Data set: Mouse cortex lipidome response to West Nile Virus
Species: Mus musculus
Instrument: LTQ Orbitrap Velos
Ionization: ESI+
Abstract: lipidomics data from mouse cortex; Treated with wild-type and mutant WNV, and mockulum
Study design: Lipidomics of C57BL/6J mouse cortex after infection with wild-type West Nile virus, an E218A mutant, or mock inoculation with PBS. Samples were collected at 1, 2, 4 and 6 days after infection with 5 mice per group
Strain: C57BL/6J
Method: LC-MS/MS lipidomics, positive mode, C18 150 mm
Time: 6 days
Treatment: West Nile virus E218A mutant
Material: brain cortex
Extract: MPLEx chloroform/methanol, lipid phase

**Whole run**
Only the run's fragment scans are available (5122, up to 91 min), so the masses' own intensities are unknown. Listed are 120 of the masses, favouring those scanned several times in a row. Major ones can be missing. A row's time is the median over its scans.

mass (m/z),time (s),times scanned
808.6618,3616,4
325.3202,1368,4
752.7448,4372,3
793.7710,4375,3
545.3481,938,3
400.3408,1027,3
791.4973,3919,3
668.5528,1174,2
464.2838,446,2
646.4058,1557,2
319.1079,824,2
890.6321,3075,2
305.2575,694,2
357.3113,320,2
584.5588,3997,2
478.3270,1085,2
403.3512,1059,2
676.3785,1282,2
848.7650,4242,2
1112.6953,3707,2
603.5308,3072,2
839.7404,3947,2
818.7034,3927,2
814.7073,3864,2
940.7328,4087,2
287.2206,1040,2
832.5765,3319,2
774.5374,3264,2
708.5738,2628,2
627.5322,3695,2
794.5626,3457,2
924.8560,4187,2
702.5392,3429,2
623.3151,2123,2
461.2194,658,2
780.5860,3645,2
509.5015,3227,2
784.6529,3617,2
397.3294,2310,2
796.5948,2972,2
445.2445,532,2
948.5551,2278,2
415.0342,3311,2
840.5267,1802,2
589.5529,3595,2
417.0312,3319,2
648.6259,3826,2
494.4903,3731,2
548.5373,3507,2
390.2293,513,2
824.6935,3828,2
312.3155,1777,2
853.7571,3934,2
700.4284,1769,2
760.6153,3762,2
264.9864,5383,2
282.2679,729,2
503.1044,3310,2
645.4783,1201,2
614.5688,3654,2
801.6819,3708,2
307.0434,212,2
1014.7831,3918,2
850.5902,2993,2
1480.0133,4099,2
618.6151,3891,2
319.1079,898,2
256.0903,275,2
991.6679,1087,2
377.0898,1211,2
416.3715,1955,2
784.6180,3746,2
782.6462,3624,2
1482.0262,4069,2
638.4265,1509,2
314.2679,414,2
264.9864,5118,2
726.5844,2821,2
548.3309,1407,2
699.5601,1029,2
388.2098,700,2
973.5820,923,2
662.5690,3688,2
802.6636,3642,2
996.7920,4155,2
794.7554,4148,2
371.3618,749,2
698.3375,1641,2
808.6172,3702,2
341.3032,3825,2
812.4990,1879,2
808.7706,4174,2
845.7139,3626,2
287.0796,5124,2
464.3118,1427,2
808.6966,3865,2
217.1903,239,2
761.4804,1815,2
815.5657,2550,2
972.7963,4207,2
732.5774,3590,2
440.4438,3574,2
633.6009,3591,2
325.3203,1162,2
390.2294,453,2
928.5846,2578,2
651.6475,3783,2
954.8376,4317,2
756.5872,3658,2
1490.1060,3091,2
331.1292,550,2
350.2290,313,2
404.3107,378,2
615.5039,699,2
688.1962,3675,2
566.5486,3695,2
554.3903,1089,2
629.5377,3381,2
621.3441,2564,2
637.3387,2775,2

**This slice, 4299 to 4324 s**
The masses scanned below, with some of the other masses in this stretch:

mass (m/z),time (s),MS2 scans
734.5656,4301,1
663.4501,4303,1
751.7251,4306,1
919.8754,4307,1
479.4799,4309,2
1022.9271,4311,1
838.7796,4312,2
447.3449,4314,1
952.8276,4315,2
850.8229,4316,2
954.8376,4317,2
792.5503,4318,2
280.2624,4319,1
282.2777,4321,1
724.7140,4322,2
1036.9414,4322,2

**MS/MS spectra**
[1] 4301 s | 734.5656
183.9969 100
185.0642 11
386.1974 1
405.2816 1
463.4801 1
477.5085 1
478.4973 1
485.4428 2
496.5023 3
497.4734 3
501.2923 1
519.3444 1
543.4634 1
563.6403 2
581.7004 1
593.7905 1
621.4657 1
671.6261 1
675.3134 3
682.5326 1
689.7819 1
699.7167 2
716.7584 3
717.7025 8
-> Best ion formula, uncertain: C40H81NO8P+. A better scan would help confirm this. Some main peaks are unassigned, so the spectrum may be mixed.

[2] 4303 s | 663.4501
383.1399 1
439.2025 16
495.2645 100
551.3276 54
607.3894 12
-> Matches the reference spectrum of Tris(2,4-di-tert-butylphenyl)phosphate. Formula C42H63O4P, ion [M+H]+, structure CC(C)(C)c1ccc(OP(=O)(Oc2ccc(C(C)(C)C)cc2C(C)(C)C)Oc2ccc(C(C)(C)C)cc2C(C)(C)C)c(C(C)(C)C)c1. Class: Organic acids and derivatives > Organic phosphoric acids and derivatives.
Peak assignments:
  607.3894 = C38H56O4P+ (C4H8 lost)
  551.3276 = C34H48O4P+ (C8H16 lost)
  495.2645 = C30H40O4P+ (C12H24 lost)
  439.2025 = C26H32O4P+
  383.1399 = C22H24O4P+

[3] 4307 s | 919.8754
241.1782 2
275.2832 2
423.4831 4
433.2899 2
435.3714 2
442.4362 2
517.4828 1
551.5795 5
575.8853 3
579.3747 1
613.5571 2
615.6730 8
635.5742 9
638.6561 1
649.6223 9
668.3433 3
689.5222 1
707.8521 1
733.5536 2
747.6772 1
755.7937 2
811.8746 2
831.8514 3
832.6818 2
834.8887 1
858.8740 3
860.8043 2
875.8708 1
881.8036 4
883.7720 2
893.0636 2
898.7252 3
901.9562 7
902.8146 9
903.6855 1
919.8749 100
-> Best ion formula, uncertain: C58H115N2O5+. A better scan would help confirm this.

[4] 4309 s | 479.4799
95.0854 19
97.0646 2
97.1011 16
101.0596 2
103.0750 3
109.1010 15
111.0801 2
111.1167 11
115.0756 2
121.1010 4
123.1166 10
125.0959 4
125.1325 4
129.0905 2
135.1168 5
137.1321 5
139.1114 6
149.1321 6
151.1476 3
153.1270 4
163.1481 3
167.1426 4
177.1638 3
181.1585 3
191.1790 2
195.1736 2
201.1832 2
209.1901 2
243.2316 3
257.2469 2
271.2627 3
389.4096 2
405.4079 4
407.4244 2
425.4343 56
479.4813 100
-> Best ion formula, uncertain: C32H63O2+. (p = 0.58).
Peak assignments:
  479.4813 = C32H63O2+ precursor
  425.4343 = C28H57O2+ (C4H6 lost)
  407.4244 = C28H55O+ (C4H8O lost)
  405.4079 = C28H53O+ (C4H10O lost)
  271.2627 = C17H35O2+
  243.2316 = C15H31O2+
  209.1901 = C14H25O+
  181.1585 = C12H21O+
  177.1638 = C13H21+
  167.1426 = C11H19O+
  163.1481 = C12H19+
  153.1270 = C10H17O+
  151.1476 = C11H19+
  149.1321 = C11H17+
  139.1114 = C9H15O+
  137.1321 = C10H17+
  135.1168 = C10H15+
  125.1325 = C9H17+
  125.0959 = C8H13O+
  123.1166 = C9H15+
  121.1010 = C9H13+
  111.1167 = C8H15+
  109.1010 = C8H13+
  103.0750 = C5H11O2+
  97.1011 = C7H13+
  95.0854 = C7H11+

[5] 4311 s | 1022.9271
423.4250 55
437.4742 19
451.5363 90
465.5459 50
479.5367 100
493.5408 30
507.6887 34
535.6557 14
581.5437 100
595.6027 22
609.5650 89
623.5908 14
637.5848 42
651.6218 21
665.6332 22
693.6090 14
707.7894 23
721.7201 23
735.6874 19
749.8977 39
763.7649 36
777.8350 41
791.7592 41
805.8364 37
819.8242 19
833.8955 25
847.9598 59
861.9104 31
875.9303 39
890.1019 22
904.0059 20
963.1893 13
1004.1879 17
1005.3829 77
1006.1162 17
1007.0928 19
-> Best ion formula, uncertain: C63H124NO8+. A better scan would help confirm this.

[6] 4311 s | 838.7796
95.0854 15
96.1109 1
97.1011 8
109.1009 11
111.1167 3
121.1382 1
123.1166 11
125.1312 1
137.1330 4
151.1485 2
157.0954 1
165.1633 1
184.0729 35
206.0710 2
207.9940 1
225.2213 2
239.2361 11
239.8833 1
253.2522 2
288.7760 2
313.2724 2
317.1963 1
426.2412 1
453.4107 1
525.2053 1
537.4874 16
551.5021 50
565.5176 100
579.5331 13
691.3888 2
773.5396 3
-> triacylglycerol; TG 49:0; C52H100O6; [M+NH4]+.
Peak assignments:
  579.5331 = C37H71O4+
  565.5176 = C36H69O4+
  551.5021 = C35H67O4+
  537.4874 = C34H65O4+
  239.2361 = C16H31O+
  137.1330 = C10H17+
  123.1166 = C9H15+
  109.1009 = C8H13+
  97.1011 = C7H13+
  95.0854 = C7H11+

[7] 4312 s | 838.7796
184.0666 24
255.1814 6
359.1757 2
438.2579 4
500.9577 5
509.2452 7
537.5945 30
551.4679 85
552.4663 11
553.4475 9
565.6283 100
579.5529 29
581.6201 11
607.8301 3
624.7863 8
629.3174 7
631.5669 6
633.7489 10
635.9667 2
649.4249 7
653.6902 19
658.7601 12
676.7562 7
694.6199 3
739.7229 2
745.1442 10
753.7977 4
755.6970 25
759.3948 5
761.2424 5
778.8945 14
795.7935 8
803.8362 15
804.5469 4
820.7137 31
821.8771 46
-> The ion is C52H104NO6+. A better scan would help confirm this.

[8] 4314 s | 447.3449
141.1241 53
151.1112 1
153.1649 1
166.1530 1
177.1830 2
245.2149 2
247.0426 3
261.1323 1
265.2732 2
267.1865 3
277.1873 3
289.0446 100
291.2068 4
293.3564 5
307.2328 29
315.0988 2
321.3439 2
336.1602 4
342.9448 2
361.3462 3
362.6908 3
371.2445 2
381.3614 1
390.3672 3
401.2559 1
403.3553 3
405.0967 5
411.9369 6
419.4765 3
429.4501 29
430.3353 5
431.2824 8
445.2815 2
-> Best ion formula, uncertain: C28H47O4+. Some main peaks are unassigned, so the spectrum may be mixed.

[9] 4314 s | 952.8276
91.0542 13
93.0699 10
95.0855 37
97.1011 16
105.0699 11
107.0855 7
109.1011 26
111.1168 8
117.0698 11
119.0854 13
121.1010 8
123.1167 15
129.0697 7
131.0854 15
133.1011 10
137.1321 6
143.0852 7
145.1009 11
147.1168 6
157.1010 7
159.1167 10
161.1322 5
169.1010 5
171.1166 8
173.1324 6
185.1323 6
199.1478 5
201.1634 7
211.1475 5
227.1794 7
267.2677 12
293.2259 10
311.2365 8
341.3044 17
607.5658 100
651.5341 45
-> [M+NH4]+ of TG 58:6, C61H106O6 (rule-based lipid annotation).
Peak assignments:
  651.5341 = C43H71O4+
  607.5658 = C39H75O4+
  341.3044 = C21H41O3+
  311.2365 = C22H31O+
  293.2259 = C22H29+
  267.2677 = C18H35O+
  227.1794 = C17H23+
  211.1475 = C16H19+
  201.1634 = C15H21+
  199.1478 = C15H19+
  185.1323 = C14H17+
  173.1324 = C13H17+
  171.1166 = C13H15+
  169.1010 = C13H13+
  161.1322 = C12H17+
  159.1167 = C12H15+
  157.1010 = C12H13+
  147.1168 = C11H15+
  145.1009 = C11H13+
  143.0852 = C11H11+
  137.1321 = C10H17+
  133.1011 = C10H13+
  131.0854 = C10H11+
  129.0697 = C10H9+
  123.1167 = C9H15+
  121.1010 = C9H13+
  119.0854 = C9H11+
  117.0698 = C9H9+
  111.1168 = C8H15+
  109.1011 = C8H13+
  107.0855 = C8H11+
  105.0699 = C8H9+
  97.1011 = C7H13+
  95.0855 = C7H11+
  93.0699 = C7H9+
  91.0542 = C7H7+

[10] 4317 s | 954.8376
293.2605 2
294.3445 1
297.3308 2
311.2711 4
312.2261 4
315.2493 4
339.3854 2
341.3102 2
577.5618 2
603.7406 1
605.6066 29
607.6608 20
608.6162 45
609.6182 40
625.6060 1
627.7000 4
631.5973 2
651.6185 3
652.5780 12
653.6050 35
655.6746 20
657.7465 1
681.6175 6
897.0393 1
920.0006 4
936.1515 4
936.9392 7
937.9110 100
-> Best ion formula, uncertain: C61H110NO6+. The selected precursor is its M+2 isotope peak. (p = 0.78)

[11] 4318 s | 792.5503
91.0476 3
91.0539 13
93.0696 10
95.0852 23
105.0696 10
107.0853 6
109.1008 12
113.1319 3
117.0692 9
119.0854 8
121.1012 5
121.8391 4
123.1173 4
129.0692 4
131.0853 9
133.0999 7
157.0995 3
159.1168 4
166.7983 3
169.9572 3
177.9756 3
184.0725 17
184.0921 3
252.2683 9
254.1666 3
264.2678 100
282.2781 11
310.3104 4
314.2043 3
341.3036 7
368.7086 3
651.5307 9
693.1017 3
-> The ion is C45H79NO8P+. (p = 1.00). Class: Glycerophospholipids.
Peak assignments:
  341.3036 = C21H41O3+
  310.3104 = C20H40NO+
  282.2781 = C18H36NO+
  264.2678 = C18H34N+
  252.2683 = C17H34N+
  184.0725 = C5H15NO4P+
  133.0999 = C10H13+
  131.0853 = C10H11+
  123.1173 = C9H15+
  121.1012 = C9H13+
  119.0854 = C9H11+
  117.0692 = C9H9+
  109.1008 = C8H13+
  107.0853 = C8H11+
  105.0696 = C8H9+
  95.0852 = C7H11+
  93.0696 = C7H9+
  91.0539 = C7H7+

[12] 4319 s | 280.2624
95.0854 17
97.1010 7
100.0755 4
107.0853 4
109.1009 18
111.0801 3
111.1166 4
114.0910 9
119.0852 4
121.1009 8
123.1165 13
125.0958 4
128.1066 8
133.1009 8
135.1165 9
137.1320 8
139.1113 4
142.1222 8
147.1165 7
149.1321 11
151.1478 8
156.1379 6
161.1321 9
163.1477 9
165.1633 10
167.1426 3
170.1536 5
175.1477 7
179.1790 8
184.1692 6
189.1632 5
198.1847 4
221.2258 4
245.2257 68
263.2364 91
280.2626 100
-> The ion is C18H34NO+. (p = 1.00).
Peak assignments:
  280.2626 = C18H34NO+ precursor
  263.2364 = C18H31O+ (NH3 lost)
  245.2257 = C18H29+ (H2O + NH3 lost)
  221.2258 = C16H29+ (C2H5NO lost)
  198.1847 = C12H24NO+ (C6H10 lost)
  184.1692 = C11H22NO+ (C7H12 lost)
  179.1790 = C13H23+ (C5H11NO lost)
  170.1536 = C10H20NO+ (C8H14 lost)
  165.1633 = C12H21+ (C6H13NO lost)
  163.1477 = C12H19+ (C6H15NO lost)
  156.1379 = C9H18NO+ (C9H16 lost)
  151.1478 = C11H19+ (C7H15NO lost)
  149.1321 = C11H17+ (C7H17NO lost)
  147.1165 = C11H15+
  142.1222 = C8H16NO+ (C10H18 lost)
  139.1113 = C9H15O+ (C9H19N lost)
  137.1320 = C10H17+ (C8H17NO lost)
  135.1165 = C10H15+ (C8H19NO lost)
  133.1009 = C10H13+
  128.1066 = C7H14NO+ (C11H20 lost)
  125.0958 = C8H13O+ (C10H21N lost)
  123.1165 = C9H15+ (C9H19NO lost)
  121.1009 = C9H13+ (C9H21NO lost)
  119.0852 = C9H11+
  114.0910 = C6H12NO+ (C12H22 lost)
  109.1009 = C8H13+ (C10H21NO lost)
  107.0853 = C8H11+ (C10H23NO lost)
  100.0755 = C5H10NO+ (C13H24 lost)
  97.1010 = C7H13+ (C11H21NO lost)
  95.0854 = C7H11+ (C11H23NO lost)

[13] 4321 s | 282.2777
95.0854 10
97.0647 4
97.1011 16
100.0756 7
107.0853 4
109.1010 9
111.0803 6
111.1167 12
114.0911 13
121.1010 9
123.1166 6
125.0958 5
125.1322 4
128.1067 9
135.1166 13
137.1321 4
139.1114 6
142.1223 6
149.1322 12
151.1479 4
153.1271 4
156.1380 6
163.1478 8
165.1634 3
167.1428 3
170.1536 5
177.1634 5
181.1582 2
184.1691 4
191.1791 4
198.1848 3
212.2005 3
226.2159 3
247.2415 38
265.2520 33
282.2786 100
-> A weak lead: FA 18:1 amide, C18H35NO, [M+H]+. (p = 0.53).
Peak assignments:
  282.2786 = C18H36NO+ precursor
  265.2520 = C18H33O+ (NH3 lost)
  247.2415 = C18H31+ (H2O + NH3 lost)
  226.2159 = C14H28NO+ (C4H8 lost)
  212.2005 = C13H26NO+ (C5H10 lost)
  198.1848 = C12H24NO+ (C6H12 lost)
  184.1691 = C11H22NO+ (C7H14 lost)
  181.1582 = C12H21O+ (C6H15N lost)
  170.1536 = C10H20NO+ (C8H16 lost)
  167.1428 = C11H19O+ (C7H17N lost)
  165.1634 = C12H21+ (C6H15NO lost)
  156.1380 = C9H18NO+ (C9H18 lost)
  153.1271 = C10H17O+ (C8H19N lost)
  151.1479 = C11H19+ (C7H17NO lost)
  149.1322 = C11H17+
  142.1223 = C8H16NO+ (C10H20 lost)
  139.1114 = C9H15O+ (C9H21N lost)
  137.1321 = C10H17+ (C8H19NO lost)
  135.1166 = C10H15+
  128.1067 = C7H14NO+ (C11H22 lost)
  125.1322 = C9H17+ (C9H19NO lost)
  125.0958 = C8H13O+ (C10H23N lost)
  123.1166 = C9H15+ (C9H21NO lost)
  121.1010 = C9H13+
  114.0911 = C6H12NO+ (C12H24 lost)
  111.1167 = C8H15+ (C10H21NO lost)
  111.0803 = C7H11O+ (C11H25N lost)
  109.1010 = C8H13+ (C10H23NO lost)
  107.0853 = C8H11+
  100.0756 = C5H10NO+ (C13H26 lost)
  97.1011 = C7H13+ (C11H23NO lost)
  97.0647 = C6H9O+ (C12H27N lost)
  95.0854 = C7H11+ (C11H25NO lost)

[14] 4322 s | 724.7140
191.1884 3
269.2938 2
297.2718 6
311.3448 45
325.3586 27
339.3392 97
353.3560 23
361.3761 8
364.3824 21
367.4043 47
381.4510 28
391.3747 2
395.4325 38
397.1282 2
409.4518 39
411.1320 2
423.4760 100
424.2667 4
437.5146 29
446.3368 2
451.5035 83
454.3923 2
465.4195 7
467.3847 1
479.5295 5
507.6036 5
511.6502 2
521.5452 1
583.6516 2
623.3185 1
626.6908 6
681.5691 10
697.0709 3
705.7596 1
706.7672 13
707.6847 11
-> Best ion formula, uncertain: C46H94NO4+. A better scan would help confirm this. Some main peaks are unassigned, so the spectrum may be mixed.

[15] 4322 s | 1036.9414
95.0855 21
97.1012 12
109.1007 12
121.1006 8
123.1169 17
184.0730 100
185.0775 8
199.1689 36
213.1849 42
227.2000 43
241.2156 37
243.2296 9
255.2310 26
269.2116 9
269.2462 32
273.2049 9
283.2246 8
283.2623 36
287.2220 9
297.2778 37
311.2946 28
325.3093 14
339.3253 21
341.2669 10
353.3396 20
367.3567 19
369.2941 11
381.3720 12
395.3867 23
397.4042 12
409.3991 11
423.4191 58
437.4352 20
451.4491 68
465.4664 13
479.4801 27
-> Fragments with one fitting formula: 123.1169 C9H15+, 121.1006 C9H13+, 109.1007 C8H13+, 97.1012 C7H13+, 95.0855 C7H11+. No formula scored well. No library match.

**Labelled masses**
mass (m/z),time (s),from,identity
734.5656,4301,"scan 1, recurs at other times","tentatively C40H81NO8P+ (the spectrum may be mixed) (perhaps background, or a peak's tail)"
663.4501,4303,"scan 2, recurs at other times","putatively Tris(2,4-di-tert-butylphenyl)phosphate, C42H63O4P [M+H]+, usually a lab contaminant (perhaps background, or a peak's tail)"
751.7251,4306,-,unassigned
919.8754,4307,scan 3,tentatively C58H115N2O5+
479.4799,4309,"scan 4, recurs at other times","tentatively C32H63O2+ (perhaps background, or a peak's tail)"
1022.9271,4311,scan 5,tentatively C63H124NO8+
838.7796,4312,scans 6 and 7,"TG 49:0, C52H100O6 [M+NH4]+"
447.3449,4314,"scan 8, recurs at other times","tentatively C28H47O4+ (the spectrum may be mixed) (perhaps background, or a peak's tail)"
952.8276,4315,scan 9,"TG 58:6, C61H106O6 [M+NH4]+"
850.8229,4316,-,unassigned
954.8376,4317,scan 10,perhaps an isotope peak of C61H110NO6+
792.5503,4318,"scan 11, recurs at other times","C45H79NO8P+ (perhaps background, or a peak's tail)"
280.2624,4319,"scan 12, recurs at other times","C18H34NO+ (perhaps background, or a peak's tail)"
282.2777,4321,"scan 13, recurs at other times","tentatively FA 18:1 amide, C18H35NO [M+H]+, usually a lab contaminant (perhaps background, or a peak's tail)"
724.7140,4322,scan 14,tentatively C46H94NO4+ (the spectrum may be mixed)
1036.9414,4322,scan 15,unassigned